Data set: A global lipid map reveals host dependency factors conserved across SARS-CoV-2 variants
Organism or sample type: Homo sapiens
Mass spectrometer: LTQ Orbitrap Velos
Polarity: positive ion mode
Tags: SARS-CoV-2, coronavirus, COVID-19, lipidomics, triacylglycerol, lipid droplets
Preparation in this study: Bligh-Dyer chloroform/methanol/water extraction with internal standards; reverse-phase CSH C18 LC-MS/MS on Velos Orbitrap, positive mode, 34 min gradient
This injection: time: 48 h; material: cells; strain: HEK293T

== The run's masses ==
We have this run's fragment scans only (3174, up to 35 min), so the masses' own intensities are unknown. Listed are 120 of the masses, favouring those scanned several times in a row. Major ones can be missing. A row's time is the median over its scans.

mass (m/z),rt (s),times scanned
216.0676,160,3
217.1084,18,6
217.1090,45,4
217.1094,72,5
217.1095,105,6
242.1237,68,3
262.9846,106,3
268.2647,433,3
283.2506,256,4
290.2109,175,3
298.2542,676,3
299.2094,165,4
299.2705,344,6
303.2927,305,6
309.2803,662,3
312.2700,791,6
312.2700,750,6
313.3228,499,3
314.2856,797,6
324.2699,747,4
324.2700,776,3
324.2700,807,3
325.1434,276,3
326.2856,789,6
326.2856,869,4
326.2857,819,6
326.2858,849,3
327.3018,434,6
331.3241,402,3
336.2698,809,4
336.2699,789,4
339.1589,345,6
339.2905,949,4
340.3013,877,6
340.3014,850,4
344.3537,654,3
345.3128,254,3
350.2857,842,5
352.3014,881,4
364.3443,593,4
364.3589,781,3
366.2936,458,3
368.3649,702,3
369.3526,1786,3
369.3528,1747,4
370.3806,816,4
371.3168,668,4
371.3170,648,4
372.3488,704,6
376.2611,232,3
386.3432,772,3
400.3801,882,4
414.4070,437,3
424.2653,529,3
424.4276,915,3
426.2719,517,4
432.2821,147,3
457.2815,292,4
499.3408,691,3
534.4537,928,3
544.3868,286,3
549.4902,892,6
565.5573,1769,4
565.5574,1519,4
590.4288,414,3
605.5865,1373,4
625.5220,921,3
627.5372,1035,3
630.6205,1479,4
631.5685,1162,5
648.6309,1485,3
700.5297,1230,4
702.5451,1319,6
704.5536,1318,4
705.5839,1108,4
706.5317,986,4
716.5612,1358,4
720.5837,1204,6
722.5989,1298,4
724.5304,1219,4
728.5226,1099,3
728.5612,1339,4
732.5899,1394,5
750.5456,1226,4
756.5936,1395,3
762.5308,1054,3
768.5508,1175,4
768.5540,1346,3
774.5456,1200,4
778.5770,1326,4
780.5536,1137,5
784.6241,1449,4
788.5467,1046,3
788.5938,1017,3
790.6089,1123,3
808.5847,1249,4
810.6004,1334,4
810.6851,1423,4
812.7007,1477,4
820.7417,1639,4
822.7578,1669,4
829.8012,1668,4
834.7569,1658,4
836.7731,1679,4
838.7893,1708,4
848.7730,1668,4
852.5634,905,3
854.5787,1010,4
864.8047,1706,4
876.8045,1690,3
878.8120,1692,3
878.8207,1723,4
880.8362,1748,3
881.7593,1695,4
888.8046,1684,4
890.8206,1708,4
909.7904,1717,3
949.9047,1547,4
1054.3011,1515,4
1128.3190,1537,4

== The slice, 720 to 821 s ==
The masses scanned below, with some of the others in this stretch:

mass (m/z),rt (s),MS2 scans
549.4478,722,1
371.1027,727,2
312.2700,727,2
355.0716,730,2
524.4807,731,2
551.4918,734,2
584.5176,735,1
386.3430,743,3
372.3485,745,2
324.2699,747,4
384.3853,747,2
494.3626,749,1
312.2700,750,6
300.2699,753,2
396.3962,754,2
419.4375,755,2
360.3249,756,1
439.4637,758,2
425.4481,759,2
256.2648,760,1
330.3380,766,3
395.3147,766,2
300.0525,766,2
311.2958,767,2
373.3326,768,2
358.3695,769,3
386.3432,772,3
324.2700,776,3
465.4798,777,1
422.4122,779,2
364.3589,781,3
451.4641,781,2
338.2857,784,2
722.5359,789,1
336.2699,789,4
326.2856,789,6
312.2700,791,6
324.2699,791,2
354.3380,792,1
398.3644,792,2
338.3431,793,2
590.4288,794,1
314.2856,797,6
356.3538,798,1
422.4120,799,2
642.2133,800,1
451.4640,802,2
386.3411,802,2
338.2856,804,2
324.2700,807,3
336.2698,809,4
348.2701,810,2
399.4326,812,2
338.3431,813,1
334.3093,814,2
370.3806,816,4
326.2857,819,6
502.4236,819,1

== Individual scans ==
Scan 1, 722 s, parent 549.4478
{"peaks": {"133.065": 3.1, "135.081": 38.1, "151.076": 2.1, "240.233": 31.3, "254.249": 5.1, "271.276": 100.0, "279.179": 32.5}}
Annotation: Formula candidates: C33H61N2O2S+ 0.72. If right, neutral C33H60N2O2S, [M+H]+. If C33H61N2O2S+: fragments: 279.179 C17H27OS+, 271.276 C16H35N2O+, 254.249 C16H32NO+, 240.233 C15H30NO+, 135.081 C9H11O+.

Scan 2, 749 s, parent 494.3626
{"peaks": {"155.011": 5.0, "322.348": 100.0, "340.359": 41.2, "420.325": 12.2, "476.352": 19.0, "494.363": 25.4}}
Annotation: Lipid LPE O-20:1 (C25H52NO6P, [M+H]+); chains and positions are not fixed.
Fragment ions: 155.011: C3H8O5P+ | 322.348: C22H44N+ | 340.359: C22H46NO+ | 420.325: C22H47NO4P+ | 476.352: C25H51NO5P+ | 494.363: C25H53NO6P+ (precursor)

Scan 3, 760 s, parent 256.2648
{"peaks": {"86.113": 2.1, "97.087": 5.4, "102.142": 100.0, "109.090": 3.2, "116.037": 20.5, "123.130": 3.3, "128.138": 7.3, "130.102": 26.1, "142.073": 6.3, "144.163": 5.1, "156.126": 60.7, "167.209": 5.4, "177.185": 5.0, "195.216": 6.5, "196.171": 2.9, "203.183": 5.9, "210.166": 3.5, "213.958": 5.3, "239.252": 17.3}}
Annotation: Best ion formula, uncertain: C16H34NO+. This scan alone may not settle the call. Much of the strong signal is not assigned to this ion.

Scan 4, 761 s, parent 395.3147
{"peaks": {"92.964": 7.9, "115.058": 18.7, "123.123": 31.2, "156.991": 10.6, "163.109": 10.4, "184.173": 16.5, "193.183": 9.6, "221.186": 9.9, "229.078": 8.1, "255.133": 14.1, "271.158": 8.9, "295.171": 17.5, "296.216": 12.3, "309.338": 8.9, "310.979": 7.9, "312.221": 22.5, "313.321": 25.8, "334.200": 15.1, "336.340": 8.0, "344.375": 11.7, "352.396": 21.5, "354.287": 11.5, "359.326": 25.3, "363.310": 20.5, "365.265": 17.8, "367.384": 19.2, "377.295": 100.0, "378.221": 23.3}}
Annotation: Best ion formula, uncertain: C22H44NaO4+. Another ion of the same compound would help confirm this. Much of the strong signal is not assigned to this ion.

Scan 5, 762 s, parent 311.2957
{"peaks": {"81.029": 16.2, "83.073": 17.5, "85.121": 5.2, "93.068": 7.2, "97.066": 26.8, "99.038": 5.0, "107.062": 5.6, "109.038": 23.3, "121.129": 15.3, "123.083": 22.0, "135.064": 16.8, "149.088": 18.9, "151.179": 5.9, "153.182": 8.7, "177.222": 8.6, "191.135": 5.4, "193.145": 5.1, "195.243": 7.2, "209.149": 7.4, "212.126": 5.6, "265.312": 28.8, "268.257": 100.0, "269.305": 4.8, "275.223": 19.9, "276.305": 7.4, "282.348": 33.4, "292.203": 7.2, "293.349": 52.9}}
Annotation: Best ion formula, uncertain: C20H39O2+. Much of the strong signal is not assigned to this ion.

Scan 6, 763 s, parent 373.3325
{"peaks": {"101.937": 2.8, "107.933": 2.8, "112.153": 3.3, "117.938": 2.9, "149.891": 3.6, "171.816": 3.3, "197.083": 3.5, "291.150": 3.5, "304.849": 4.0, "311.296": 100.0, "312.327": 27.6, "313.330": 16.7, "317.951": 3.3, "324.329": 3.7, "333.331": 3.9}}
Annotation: Ion C22H45O4+, likely [M+H]+ of C22H44O4; structure open. This scan alone may not settle the call.
Chance of each structure for C22H44O4 [M+H]+: 2-(2-hydroxyethoxy)ethyl octadecanoate, CCCCCCCCCCCCCCCCCC(=O)OCCOCCO (0.31) | 2-(2-hydroxyethoxy)ethyl 16-methylheptadecanoate, CC(C)CCCCCCCCCCCCCCC(=O)OCCOCCO (0.09) | something else (0.60)
Fragment ions: 311.296: C20H39O2+

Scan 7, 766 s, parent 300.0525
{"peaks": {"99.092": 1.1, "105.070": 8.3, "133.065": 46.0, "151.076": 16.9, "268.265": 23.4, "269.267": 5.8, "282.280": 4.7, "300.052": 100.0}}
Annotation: Fragments with one fitting formula: 151.076 C9H11O2+, 105.070 C8H9+.

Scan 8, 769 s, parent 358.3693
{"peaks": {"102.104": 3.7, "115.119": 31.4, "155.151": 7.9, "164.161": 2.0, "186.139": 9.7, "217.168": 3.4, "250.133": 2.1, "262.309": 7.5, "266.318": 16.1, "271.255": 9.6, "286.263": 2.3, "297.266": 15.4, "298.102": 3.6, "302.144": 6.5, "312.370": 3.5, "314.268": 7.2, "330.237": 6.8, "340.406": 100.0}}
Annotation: Best ion formula, uncertain: C22H48NO2+.

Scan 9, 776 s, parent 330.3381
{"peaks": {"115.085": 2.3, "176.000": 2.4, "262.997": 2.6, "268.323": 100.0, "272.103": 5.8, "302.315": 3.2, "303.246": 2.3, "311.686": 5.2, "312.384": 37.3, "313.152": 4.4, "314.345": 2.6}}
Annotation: Composition C20H44NO2+; not identified further.

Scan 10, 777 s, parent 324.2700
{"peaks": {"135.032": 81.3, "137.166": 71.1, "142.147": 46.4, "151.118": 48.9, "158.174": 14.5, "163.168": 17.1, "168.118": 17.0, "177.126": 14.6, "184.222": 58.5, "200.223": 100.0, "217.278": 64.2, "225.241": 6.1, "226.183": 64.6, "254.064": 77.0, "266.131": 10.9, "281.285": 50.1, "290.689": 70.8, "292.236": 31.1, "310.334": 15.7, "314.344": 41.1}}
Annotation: Best ion formula, uncertain: C23H34N+. This scan alone may not settle the call. Much of the strong signal is not assigned to this ion.

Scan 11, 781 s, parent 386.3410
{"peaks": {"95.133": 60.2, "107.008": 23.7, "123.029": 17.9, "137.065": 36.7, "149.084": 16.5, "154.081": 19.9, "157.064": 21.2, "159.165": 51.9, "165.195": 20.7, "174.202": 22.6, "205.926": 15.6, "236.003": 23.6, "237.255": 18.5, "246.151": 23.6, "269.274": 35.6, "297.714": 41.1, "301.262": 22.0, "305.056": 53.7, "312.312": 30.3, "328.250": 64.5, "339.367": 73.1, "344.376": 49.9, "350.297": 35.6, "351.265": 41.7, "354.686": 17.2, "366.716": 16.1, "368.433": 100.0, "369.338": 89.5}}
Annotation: Best ion formula, uncertain: C24H45NNaO+. Another ion of the same compound would help confirm this. Much of the strong signal is not assigned to this ion.

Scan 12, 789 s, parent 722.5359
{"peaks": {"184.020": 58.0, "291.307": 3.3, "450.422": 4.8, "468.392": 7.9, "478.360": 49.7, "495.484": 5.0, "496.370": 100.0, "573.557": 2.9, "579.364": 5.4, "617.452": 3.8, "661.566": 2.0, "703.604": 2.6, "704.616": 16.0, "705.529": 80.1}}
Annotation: Best ion formula, uncertain: C38H77NO9P+. This scan alone may not settle the call.

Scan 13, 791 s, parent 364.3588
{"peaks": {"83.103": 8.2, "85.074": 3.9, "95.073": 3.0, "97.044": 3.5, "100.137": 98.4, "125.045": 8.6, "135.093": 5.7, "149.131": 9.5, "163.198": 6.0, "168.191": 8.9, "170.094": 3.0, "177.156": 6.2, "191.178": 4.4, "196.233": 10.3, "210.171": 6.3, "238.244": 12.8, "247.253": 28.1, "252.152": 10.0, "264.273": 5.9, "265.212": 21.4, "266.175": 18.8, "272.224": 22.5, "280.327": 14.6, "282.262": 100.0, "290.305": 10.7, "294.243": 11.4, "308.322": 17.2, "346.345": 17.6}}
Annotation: Best ion formula, uncertain: C24H46NO+. This scan alone may not settle the call. Much of the strong signal is not assigned to this ion.

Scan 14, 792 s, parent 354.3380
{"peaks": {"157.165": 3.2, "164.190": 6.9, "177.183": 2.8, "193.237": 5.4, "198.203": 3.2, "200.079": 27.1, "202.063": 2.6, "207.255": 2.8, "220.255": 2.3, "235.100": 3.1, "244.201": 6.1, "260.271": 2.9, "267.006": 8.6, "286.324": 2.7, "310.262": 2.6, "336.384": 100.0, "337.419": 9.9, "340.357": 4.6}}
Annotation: Best ion formula, uncertain: C22H44NO2+. Much of the strong signal is not assigned to this ion.

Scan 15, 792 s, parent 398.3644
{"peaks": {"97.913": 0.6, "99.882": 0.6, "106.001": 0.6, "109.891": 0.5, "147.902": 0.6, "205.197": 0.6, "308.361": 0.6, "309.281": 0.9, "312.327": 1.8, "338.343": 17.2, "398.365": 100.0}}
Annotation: Composition C24H48NO3+; not identified further.
Fragment ions: 309.281: C20H37O2+ | 312.327: C20H42NO+ | 338.343: C22H44NO+ | 398.365: C24H48NO3+ (precursor)

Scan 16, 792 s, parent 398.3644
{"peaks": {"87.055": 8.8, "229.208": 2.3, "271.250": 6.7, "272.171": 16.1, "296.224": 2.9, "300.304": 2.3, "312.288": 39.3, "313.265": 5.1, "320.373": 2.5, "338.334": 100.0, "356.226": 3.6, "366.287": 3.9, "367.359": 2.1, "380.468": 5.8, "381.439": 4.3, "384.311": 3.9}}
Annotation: Composition C24H48NO3+; not identified further. This scan alone may not settle the call. Much of the strong signal is not assigned to this ion.

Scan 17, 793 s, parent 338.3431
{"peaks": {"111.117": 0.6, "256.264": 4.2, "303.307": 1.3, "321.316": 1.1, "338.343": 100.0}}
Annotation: Composition C22H44NO+; not identified further.
Chance of each structure for C22H43NO [M+H]+: N-cyclohexylhexadecanamide, CCCCCCCCCCCCCCCC(=O)NC1CCCCC1 (0.14) | something else (0.86)
Fragment ions: 111.117: C8H15+ | 256.264: C16H34NO+ | 303.307: C22H39+ | 321.316: C22H41O+ | 338.343: C22H44NO+ (precursor)

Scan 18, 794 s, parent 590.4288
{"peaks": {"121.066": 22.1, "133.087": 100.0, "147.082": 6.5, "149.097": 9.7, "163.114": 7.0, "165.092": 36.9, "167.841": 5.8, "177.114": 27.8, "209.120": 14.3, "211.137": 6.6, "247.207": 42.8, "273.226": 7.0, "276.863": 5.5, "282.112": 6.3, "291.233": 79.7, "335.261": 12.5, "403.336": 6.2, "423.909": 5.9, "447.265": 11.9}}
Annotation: [M+NH4]+ of C31H56O9; a weak lead is CCCCCCCCCc1ccc(OCCOCCOCCOCCOCCOCCOCCOCCO)cc1 or something close to it.
Chance of each structure for C31H56O9 [M+NH4]+: CCCCCCCCCc1ccc(OCCOCCOCCOCCOCCOCCOCCOCCO)cc1 (0.34) | CCC(C)CCC(CC)c1ccc(OCCOCCOCCOCCOCCOCCOCCOCCO)cc1 (0.04) | CCCCCCC(C)(C)c1ccc(OCCOCCOCCOCCOCCOCCOCCOCCO)cc1 (0.04) | CCCCC(CCCC)c1ccc(OCCOCCOCCOCCOCCOCCOCCOCCO)cc1 (0.03) | something else (0.55)
Fragment ions: 147.082: C10H11O+ | 149.097: C10H13O+ | 165.092: C10H13O2+ | 209.120: C15H15N+• | 247.207: C17H27O+ | 291.233: C19H31O2+

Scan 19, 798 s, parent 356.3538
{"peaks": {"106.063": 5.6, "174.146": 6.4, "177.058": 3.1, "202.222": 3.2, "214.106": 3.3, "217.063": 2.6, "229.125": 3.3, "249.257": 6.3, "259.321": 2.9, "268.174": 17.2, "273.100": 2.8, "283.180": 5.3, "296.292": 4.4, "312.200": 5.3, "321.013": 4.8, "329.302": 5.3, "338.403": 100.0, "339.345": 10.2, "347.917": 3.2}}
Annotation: Best ion formula, uncertain: C22H46NO2+. Much of the strong signal is not assigned to this ion.

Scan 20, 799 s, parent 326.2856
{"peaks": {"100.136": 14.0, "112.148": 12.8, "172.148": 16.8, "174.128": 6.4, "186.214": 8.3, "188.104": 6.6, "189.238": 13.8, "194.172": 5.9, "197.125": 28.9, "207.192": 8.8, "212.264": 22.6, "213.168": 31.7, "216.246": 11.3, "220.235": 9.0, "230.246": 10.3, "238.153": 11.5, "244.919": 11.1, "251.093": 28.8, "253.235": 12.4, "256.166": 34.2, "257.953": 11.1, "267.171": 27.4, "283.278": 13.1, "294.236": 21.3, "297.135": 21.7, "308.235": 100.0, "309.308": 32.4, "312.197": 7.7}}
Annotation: Best ion formula, uncertain: C23H36N+. This scan alone may not settle the call. Much of the strong signal is not assigned to this ion.

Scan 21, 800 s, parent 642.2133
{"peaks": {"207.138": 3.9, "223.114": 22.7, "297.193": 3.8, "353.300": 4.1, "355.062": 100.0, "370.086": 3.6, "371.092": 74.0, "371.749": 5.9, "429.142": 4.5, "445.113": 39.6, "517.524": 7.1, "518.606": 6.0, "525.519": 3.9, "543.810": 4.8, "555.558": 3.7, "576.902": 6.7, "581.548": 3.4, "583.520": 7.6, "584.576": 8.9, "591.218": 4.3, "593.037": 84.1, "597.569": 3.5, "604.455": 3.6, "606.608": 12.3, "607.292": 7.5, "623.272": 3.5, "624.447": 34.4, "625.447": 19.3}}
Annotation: Reads as siloxane background ion. This scan alone may not settle the call.

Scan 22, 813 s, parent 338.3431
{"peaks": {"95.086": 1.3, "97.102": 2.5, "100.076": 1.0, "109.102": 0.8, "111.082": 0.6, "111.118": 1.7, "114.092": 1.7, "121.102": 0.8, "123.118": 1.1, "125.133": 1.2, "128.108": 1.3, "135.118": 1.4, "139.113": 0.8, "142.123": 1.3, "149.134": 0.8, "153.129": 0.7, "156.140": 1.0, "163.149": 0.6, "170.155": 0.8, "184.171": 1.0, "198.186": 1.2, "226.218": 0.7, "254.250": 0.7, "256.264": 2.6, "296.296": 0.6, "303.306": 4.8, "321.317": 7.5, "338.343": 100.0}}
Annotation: [M+H]+ of C22H43NO. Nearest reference: FA 22:1 amide; the fit is partial.
Fragment ions: 95.086: C7H11+ | 97.102: C7H13+ | 100.076: C5H10NO+ | 109.102: C8H13+ | 111.082: C7H11O+ | 111.118: C8H15+ | 114.092: C6H12NO+ | 121.102: C9H13+ | 123.118: C9H15+ | 125.133: C9H17+ | 128.108: C7H14NO+ | 135.118: C10H15+ | 139.113: C9H15O+ | 142.123: C8H16NO+ | 149.134: C11H17+ | 153.129: C10H17O+ | 156.140: C9H18NO+ | 163.149: C12H19+ | 170.155: C10H20NO+ | 184.171: C11H22NO+ | 198.186: C12H24NO+ | 226.218: C14H28NO+ | 254.250: C16H32NO+ | 303.306: C22H39+ | 321.317: C22H41O+ | 338.343: C22H44NO+ (precursor)

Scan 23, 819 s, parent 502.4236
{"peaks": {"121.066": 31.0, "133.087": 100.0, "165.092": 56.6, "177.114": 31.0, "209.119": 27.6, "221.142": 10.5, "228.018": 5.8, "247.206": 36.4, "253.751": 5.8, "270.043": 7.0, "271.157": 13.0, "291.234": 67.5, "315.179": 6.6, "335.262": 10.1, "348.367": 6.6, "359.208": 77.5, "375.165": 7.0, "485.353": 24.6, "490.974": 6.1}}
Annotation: Fragments with one fitting formula: 133.087 C6H13O3+, 121.066 C8H9O+.

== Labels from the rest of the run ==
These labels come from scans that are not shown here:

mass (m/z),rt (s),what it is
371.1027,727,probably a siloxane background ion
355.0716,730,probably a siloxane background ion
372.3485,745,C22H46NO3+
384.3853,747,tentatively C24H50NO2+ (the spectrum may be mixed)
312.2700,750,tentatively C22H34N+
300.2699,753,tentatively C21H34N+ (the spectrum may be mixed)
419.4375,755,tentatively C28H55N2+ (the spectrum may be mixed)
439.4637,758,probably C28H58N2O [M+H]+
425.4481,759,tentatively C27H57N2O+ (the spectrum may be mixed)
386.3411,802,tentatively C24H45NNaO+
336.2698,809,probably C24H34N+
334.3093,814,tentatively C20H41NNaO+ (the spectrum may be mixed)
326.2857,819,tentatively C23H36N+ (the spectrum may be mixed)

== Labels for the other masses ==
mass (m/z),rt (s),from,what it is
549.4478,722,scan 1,not assigned
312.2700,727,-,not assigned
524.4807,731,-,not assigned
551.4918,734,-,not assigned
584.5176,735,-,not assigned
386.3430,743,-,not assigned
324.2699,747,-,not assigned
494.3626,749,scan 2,"LPE O-20:1, C25H52NO6P [M+H]+"
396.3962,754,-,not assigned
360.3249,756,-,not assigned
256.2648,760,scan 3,tentatively C16H34NO+ (the spectrum may be mixed)
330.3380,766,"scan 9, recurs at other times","probably C20H44NO2+ (perhaps background, or a peak's tail)"
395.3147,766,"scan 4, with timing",probably [M+Na]+ of the molecule that gives 373.3326 (C22H44O4)
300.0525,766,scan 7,not assigned
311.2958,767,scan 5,tentatively C20H39O2+ (the spectrum may be mixed)
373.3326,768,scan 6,probably C22H44O4 [M+H]+
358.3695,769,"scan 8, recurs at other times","tentatively C22H48NO2+ (perhaps background, or a peak's tail)"
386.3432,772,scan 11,tentatively C24H45NNaO+ (the spectrum may be mixed)
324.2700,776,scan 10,tentatively C23H34N+ (the spectrum may be mixed)
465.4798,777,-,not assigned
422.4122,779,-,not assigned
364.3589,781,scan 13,tentatively C24H46NO+ (the spectrum may be mixed)
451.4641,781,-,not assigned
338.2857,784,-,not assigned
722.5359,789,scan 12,tentatively C38H77NO9P+
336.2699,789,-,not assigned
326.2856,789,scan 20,tentatively C23H36N+ (the spectrum may be mixed)
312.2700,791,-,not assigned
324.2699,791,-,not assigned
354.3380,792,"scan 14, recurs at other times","tentatively C22H44NO2+ (the spectrum may be mixed) (perhaps background, or a peak's tail)"
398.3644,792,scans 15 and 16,C24H48NO3+
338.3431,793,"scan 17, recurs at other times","C22H44NO+ (perhaps background, or a peak's tail)"
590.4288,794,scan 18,"tentatively CCCCCCCCCc1ccc(OCCOCCOCCOCCOCCOCCOCCOCCO)cc1 or an isomer, C31H56O9 [M+NH4]+, usually a lab contaminant"
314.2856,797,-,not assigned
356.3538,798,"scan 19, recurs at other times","tentatively C22H46NO2+ (the spectrum may be mixed) (perhaps background, or a peak's tail)"
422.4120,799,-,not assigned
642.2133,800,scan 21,probably a siloxane background ion
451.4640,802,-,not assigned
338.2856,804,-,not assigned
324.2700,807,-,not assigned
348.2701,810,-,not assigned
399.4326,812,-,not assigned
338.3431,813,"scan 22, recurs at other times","tentatively FA 22:1 amide or an isomer, C22H43NO [M+H]+, usually a lab contaminant (perhaps background, or a peak's tail)"
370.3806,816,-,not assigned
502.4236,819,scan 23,not assigned

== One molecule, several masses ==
- At 768 s, 2 masses probably come from one molecule, C22H44O4: 373.3326 [M+H]+ and 395.3147 [M+Na]+.